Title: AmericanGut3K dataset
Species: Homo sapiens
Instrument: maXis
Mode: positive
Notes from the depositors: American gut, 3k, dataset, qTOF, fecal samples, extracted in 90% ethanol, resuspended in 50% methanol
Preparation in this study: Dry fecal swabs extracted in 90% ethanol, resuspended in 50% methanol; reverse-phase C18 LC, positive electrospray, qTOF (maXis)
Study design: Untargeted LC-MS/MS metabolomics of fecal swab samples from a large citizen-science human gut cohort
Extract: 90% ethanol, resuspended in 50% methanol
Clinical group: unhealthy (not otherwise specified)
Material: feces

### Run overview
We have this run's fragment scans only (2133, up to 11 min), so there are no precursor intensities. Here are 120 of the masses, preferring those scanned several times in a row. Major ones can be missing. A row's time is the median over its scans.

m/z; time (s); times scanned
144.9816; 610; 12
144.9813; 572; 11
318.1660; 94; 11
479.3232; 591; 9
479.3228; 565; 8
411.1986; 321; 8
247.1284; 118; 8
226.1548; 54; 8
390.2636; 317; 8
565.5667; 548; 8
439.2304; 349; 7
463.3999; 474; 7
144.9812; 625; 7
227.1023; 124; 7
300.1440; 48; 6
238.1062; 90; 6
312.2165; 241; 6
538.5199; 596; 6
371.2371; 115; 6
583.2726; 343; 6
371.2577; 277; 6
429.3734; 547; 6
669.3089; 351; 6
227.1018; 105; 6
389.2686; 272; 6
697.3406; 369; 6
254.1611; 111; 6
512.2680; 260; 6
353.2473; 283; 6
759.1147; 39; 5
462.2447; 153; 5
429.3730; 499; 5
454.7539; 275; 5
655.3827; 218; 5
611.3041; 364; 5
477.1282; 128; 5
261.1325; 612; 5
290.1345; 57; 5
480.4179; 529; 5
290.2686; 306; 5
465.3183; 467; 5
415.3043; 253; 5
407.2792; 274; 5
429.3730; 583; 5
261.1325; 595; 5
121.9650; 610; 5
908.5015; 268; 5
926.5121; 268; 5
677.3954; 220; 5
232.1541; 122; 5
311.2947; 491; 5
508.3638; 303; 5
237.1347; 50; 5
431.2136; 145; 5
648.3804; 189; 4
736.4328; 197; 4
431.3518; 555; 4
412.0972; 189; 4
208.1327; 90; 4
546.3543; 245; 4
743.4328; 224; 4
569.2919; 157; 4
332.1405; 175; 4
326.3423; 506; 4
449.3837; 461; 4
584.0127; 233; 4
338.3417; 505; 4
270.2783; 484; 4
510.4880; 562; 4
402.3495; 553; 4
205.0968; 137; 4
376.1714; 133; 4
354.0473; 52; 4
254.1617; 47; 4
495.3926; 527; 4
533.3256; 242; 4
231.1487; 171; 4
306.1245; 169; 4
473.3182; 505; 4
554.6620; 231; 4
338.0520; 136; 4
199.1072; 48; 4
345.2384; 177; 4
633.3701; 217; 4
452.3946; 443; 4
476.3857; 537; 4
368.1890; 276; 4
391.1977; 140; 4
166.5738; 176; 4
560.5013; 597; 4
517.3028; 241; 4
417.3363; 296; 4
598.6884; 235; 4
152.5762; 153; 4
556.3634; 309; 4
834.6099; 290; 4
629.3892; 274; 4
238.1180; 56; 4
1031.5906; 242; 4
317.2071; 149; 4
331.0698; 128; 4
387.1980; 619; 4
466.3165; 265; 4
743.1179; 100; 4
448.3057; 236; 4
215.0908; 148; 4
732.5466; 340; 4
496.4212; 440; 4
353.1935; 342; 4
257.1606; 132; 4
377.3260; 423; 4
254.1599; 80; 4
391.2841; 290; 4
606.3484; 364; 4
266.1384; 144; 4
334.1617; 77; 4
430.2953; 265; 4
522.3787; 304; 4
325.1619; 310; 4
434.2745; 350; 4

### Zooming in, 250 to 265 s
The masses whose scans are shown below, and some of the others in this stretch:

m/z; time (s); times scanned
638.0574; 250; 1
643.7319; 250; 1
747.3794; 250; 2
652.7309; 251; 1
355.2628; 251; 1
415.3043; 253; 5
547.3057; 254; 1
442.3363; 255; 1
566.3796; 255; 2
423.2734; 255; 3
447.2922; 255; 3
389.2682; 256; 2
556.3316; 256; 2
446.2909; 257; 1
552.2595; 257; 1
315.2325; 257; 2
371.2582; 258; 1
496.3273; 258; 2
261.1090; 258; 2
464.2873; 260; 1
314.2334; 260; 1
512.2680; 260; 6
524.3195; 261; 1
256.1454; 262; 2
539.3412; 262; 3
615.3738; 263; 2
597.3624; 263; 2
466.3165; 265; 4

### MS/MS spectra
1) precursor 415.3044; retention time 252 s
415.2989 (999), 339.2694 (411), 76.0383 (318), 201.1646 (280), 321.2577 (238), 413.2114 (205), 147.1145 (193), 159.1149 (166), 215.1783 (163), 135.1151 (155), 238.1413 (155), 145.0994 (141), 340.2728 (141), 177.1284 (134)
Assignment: Small ions: 76.0383 C2H6NO2+. Formula: undetermined. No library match.

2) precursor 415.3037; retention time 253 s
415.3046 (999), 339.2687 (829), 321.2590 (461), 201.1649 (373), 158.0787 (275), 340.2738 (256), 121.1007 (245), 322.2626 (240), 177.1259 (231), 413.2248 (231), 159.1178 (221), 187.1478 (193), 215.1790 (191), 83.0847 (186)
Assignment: Small ions: 121.1007 C9H13+, 83.0847 C6H11+. Formula: undetermined. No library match.

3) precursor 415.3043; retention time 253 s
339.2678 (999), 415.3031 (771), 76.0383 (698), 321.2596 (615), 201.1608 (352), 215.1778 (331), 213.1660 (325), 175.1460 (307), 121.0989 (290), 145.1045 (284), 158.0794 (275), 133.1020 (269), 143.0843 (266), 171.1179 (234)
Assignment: Small ions: 143.0843 C11H11+, 76.0383 C2H6NO2+. Formula: undetermined. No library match.

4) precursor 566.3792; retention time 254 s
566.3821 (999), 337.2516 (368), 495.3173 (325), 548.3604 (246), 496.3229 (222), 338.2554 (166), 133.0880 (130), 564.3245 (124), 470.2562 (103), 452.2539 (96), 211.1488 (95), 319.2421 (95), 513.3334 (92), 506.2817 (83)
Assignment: The ion is C30H52N3O7+.

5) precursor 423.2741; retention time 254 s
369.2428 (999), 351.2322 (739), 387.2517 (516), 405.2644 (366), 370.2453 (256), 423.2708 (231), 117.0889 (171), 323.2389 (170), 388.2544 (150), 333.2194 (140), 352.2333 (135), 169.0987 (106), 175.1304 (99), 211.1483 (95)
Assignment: Likely formula C24H38O6 ([M+H]+, ion C24H39O6+). Confidence 0.94. Likely class: Steroids and steroid derivatives.
Possible structures for C24H38O6 [M+H]+ (probability): CC(CCC(=O)O)C1CCC2C3C(O)CC4CC(O)CCC4(C)C3C(=O)C(O)C12C (0.20); CC(CCC(=O)O)C1CCC2C3C(O)CC4CC(O)CCC4(C)C3(O)CC(=O)C12C (0.08); CC(CCC(=O)O)C1CCC2C3C(=O)C(O)C4CC(O)CCC4(C)C3CC(O)C12C (0.07); not listed (0.65)
Peaks: 423.2708 precursor; 405.2644 C24H37O5+ loss of H2O; 387.2517 C24H35O4+ loss of 2 H2O; 369.2428 C24H33O3+ loss of 3 H2O; 351.2322 C24H31O2+; 333.2194 C24H29O+; 211.1483 C16H19+

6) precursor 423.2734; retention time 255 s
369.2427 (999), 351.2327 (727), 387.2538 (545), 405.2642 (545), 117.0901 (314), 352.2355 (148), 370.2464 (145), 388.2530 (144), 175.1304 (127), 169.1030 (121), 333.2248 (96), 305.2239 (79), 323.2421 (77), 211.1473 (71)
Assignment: The ion is C24H39O6+. Confidence 0.99.
Peaks: 405.2642 C24H37O5+ loss of H2O; 387.2538 C24H35O4+ loss of 2 H2O; 369.2427 C24H33O3+ loss of 3 H2O; 351.2327 C24H31O2+; 333.2248 C17H33O6+ loss of C7H6; 323.2421 C16H35O6+; 305.2239 C23H29+; 211.1473 C16H19+; 117.0901 C6H13O2+

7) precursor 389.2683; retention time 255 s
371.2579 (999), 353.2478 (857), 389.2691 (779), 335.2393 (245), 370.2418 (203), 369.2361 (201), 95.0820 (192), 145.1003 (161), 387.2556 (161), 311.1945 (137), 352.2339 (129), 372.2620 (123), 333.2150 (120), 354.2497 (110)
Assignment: The ion is C24H37O4+. Confidence 1.00. Likely class: Steroids and steroid derivatives.
Possible structures for C24H36O4 [M+H]+ (probability): 3,12-Diketocholanic acid, CC(CCC(=O)O)C1CCC2C3CCC4CC(=O)CCC4(C)C3CC(=O)C12C (0.15); 3beta-Hydroxy-11-oxo-5beta-chol-8-en-24-oic Acid, CC(CCC(=O)O)C1CCC2C3=C(C(=O)CC21C)C1(C)CCC(O)CC1CC3 (0.08); 7alpha-hydroxy-3-oxochol-4-en-24-oate, CC(CCC(=O)O)C1CCC2C3C(O)CC4=CC(=O)CCC4(C)C3CCC12C (0.05); 3,7-Diketocholanic acid, CC(CCC(=O)O)C1CCC2C3C(=O)CC4CC(=O)CCC4(C)C3CCC12C (0.03); not listed (0.69)
Peaks: 389.2691 precursor; 371.2579 C24H35O3+ loss of H2O; 353.2478 C24H33O2+ loss of 2 H2O; 145.1003 C11H13+

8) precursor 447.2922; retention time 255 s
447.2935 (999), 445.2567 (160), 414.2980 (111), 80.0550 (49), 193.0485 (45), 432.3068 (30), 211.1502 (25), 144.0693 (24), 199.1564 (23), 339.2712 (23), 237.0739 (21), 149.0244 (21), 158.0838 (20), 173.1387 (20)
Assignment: Best ion formula, uncertain: C21H44NaO8+. Another ion of the same compound would help confirm this.

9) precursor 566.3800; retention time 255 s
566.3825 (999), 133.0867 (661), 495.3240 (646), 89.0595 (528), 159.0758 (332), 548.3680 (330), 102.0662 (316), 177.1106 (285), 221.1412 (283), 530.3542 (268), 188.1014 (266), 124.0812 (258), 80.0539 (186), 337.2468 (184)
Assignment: Neutral losses: H2O to 548.3680. Small ions: 159.0758 C6H11N2O3+, 89.0595 C4H9O2+. Possible markers: 89.0595 (polyethylene glycol unit). Formula: undetermined. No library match.

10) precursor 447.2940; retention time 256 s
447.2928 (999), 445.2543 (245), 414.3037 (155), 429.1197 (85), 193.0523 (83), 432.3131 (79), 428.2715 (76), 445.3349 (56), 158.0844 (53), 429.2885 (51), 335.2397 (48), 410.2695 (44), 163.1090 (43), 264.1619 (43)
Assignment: Formula: undetermined. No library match.

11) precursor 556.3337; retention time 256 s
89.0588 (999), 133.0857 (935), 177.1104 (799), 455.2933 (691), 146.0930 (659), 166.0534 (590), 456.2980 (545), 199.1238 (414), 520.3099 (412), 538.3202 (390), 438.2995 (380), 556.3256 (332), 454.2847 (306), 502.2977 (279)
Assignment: Best ion formula, uncertain: C29H50NO7S+. This scan alone may not settle the call. Confidence 0.70.
Peaks: 556.3256 precursor; 538.3202 C29H48NO6S+ loss of H2O; 520.3099 C29H46NO5S+ loss of 2 H2O; 502.2977 C29H44NO4S+ loss of 3 H2O; 456.2980 C21H46NO7S+; 454.2847 C21H44NO7S+; 438.2995 C28H40NO3+; 166.0534 C5H12NO3S+

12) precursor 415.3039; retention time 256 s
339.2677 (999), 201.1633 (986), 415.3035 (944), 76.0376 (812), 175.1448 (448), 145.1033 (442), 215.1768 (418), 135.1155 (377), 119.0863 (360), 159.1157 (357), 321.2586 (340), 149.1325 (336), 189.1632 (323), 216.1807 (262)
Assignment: Small ions: 159.1157 C12H15+, 149.1325 C11H17+. Formula: undetermined. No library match.

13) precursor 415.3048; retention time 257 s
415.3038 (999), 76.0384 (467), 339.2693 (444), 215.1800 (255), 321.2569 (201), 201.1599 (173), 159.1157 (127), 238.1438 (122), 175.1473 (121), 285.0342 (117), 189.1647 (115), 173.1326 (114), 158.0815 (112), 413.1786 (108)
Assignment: Small ions: 173.1326 C13H17+, 159.1157 C12H15+, 158.0815 C7H12NO3+, 76.0384 C2H6NO2+. Formula: undetermined. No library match.

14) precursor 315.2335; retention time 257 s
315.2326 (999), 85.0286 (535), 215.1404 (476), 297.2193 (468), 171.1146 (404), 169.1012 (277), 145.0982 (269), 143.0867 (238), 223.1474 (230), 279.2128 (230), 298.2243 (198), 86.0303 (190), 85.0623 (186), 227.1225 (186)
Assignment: Best ion formula, uncertain: C21H31O2+. This scan alone may not settle the call.

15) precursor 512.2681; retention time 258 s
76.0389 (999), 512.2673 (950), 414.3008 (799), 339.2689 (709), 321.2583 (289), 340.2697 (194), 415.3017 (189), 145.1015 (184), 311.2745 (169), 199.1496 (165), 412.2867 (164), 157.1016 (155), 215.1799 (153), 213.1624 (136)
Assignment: Best ion formula, uncertain: C26H42NO7S+. Confidence 0.72.
Possible structures (probability): CC(CCC(=O)NCC(=O)O)C1CCC2C3CC=C4CC(OS(=O)(=O)O)CCC4(C)C3CCC12C as [M+H]+ (0.26); CC(CCC(=O)NCC(=O)O)C1CCC2C3C(O)CC4CC(OS(=O)(=O)O)CCC4(C)C3CCC12C as [M+H-H2O]+ (0.05); not listed (0.69)
Peaks: 512.2673 precursor; 414.3008 C26H40NO3+ loss of H2O4S; 412.2867 C23H42NO3S+ loss of C3O4; 321.2583 C24H33+; 311.2745 C20H39S+; 215.1799 C16H23+; 213.1624 C16H21+; 157.1016 C12H13+; 145.1015 C11H13+; 76.0389 C2H6NO2+

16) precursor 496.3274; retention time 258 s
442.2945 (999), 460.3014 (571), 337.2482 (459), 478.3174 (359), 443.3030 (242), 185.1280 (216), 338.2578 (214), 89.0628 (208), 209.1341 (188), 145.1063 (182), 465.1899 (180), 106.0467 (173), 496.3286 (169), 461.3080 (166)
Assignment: The ion is C27H46NO7+.

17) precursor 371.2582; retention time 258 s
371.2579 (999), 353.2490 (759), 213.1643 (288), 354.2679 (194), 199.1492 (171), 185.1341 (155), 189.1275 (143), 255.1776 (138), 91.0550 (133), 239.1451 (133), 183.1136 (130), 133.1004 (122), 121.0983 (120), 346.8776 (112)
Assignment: Best ion formula, uncertain: C24H35O3+.

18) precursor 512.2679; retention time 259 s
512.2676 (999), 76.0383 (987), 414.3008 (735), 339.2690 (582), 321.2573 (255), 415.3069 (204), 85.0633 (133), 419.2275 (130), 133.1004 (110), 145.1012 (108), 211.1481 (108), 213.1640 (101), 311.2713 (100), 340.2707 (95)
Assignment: Best ion formula, uncertain: C26H42NO7S+. Confidence 0.72. Likely class: Steroids and steroid derivatives.
Possible structures (probability): CC(CCC(=O)NCC(=O)O)C1CCC2C3CC=C4CC(OS(=O)(=O)O)CCC4(C)C3CCC12C as [M+H]+ (0.27); CC(CCC(=O)NCC(=O)O)C1CCC2C3C(O)CC4CC(OS(=O)(=O)O)CCC4(C)C3CCC12C as [M+H-H2O]+ (0.05); not listed (0.68)
Peaks: 512.2676 precursor; 419.2275 C23H33NO6+•; 414.3008 C26H40NO3+ loss of H2O4S; 321.2573 C24H33+; 311.2713 C23H35+; 213.1640 C16H21+; 211.1481 C16H19+; 145.1012 C11H13+; 133.1004 C10H13+; 76.0383 C2H6NO2+

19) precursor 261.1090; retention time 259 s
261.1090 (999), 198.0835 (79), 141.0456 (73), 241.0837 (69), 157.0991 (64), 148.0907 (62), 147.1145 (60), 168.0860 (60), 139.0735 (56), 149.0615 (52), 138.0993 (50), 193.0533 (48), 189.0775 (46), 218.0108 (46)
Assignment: Best ion formula, uncertain: C13H18NaO4+. Another ion of the same compound would help confirm this.

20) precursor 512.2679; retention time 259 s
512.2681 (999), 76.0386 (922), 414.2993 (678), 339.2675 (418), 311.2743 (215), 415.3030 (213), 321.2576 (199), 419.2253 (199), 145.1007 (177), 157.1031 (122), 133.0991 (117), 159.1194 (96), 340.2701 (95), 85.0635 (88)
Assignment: Tentatively CC(CCC(=O)NCC(=O)O)C1CCC2C3CC=C4CC(OS(=O)(=O)O)CCC4(C)C3CCC12C or a related isomer (C26H41NO7S, [M+H]+). Confidence 0.51. Likely class: Steroids and steroid derivatives.
Possible structures (probability): CC(CCC(=O)NCC(=O)O)C1CCC2C3CC=C4CC(OS(=O)(=O)O)CCC4(C)C3CCC12C as [M+H]+ (0.40); CC(CCC(=O)NCC(=O)O)C1CCC2C3C(O)CC4CC(OS(=O)(=O)O)CCC4(C)C3CCC12C as [M+H-H2O]+ (0.07); not listed (0.53)
Peaks: 419.2253 C24H35O4S+ loss of C2H7NO3; 414.2993 C26H40NO3+ loss of H2O4S; 339.2675 C24H35O+; 321.2576 C24H33+; 159.1194 C9H19S+; 145.1007 C11H13+; 76.0386 C2H6NO2+

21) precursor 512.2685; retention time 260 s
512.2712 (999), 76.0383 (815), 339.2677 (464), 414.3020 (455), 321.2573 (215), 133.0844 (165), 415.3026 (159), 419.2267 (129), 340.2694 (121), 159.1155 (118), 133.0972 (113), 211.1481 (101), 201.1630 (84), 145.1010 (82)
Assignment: Small ions: 159.1155 C12H15+, 145.1010 C11H13+, 76.0383 C2H6NO2+. Formula: undetermined. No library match.

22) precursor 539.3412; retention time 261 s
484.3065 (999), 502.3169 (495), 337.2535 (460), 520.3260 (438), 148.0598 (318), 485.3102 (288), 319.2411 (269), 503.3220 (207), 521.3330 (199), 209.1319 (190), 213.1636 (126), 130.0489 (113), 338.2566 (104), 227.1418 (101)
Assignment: Small ions: 130.0489 C5H8NO3+. Formula: undetermined. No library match.

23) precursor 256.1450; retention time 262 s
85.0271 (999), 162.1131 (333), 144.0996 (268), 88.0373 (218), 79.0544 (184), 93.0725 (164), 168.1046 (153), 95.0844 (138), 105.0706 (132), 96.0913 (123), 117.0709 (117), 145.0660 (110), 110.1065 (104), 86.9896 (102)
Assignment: Small ions: 95.0844 C7H11+, 79.0544 C6H7+. Formula: undetermined. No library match.

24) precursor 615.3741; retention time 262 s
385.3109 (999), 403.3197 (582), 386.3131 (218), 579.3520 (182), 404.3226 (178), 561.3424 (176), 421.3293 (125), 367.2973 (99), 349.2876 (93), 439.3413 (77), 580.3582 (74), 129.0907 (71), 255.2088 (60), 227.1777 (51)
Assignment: Likely formula C32H54O11 ([M+H]+, ion C32H55O11+). Confidence 0.97. Likely class: Steroids and steroid derivatives.
Peaks: 579.3520 C32H51O9+ loss of 2 H2O; 561.3424 C32H49O8+ loss of 3 H2O; 439.3413 C26H47O5+; 421.3293 C26H45O4+; 403.3197 C26H43O3+; 385.3109 C26H41O2+; 255.2088 C19H27+; 227.1777 C17H23+; 129.0907 C7H13O2+

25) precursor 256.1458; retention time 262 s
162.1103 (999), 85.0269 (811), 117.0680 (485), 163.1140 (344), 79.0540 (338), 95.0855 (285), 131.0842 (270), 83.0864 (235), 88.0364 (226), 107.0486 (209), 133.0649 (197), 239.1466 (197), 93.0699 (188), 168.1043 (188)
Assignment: Small ions: 95.0855 C7H11+, 93.0699 C7H9+, 79.0540 C6H7+. Formula: undetermined. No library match.

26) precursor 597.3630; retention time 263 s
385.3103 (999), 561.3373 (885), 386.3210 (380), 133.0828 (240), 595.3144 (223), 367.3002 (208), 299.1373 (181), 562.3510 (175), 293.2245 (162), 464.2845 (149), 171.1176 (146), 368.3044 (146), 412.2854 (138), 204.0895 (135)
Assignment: Elutes with scan 24, and together they fit one molecule, C32H54O11, as [M+H]+ there and [M+H-H2O]+ here. The ion is then C32H53O10+.

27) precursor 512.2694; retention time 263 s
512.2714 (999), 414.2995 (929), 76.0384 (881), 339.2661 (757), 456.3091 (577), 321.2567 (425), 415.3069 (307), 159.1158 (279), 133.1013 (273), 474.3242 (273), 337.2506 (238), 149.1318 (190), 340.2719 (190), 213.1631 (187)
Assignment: Small ions: 159.1158 C12H15+, 149.1318 C11H17+, 133.1013 C10H13+, 76.0384 C2H6NO2+. Formula: undetermined. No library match.

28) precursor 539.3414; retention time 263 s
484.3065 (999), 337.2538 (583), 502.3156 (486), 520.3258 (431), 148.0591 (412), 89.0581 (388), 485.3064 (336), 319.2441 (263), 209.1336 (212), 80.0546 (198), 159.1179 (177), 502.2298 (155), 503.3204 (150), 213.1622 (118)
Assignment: Best ion formula, uncertain: C26H51O11+. Another ion of the same compound would help confirm this.

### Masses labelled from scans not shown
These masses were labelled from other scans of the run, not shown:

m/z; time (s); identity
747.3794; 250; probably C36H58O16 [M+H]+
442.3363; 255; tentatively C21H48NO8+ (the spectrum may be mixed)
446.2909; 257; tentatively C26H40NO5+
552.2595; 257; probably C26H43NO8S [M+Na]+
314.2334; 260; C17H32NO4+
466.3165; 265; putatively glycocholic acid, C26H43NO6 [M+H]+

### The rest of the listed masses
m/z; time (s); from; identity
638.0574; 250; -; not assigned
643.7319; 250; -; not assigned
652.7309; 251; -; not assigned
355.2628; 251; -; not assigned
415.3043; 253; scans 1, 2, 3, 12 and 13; not assigned
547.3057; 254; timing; probably [M+NH4]+ of the molecule that gives 552.2595 (C26H43NO8S)
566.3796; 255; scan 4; probably C30H52N3O7+
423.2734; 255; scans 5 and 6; probably C24H38O6 [M+H]+
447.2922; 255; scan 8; tentatively C21H44NaO8+
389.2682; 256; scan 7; C24H37O4+
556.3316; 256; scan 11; tentatively C29H50NO7S+
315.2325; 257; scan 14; tentatively C21H31O2+
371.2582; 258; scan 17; tentatively C24H35O3+
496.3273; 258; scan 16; probably C27H46NO7+
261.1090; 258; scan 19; tentatively C13H18NaO4+
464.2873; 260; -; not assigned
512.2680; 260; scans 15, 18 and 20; tentatively CC(CCC(=O)NCC(=O)O)C1CCC2C3CC=C4CC(OS(=O)(=O)O)CCC4(C)C3CCC12C or an isomer, C26H41NO7S [M+H]+
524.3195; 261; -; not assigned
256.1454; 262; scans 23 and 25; not assigned
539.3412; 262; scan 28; tentatively C26H51O11+
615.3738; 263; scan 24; probably C32H54O11 [M+H]+
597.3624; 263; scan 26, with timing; probably [M+H-H2O]+ of the molecule that gives 615.3738 (C32H54O11)

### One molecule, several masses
- At 257 s, 2 masses probably come from one molecule, C26H43NO8S: 552.2595 [M+Na]+ and 547.3057 [M+NH4]+.
- At 263 s, 2 masses probably come from one molecule, C32H54O11: 615.3738 [M+H]+ and 597.3624 [M+H-H2O]+.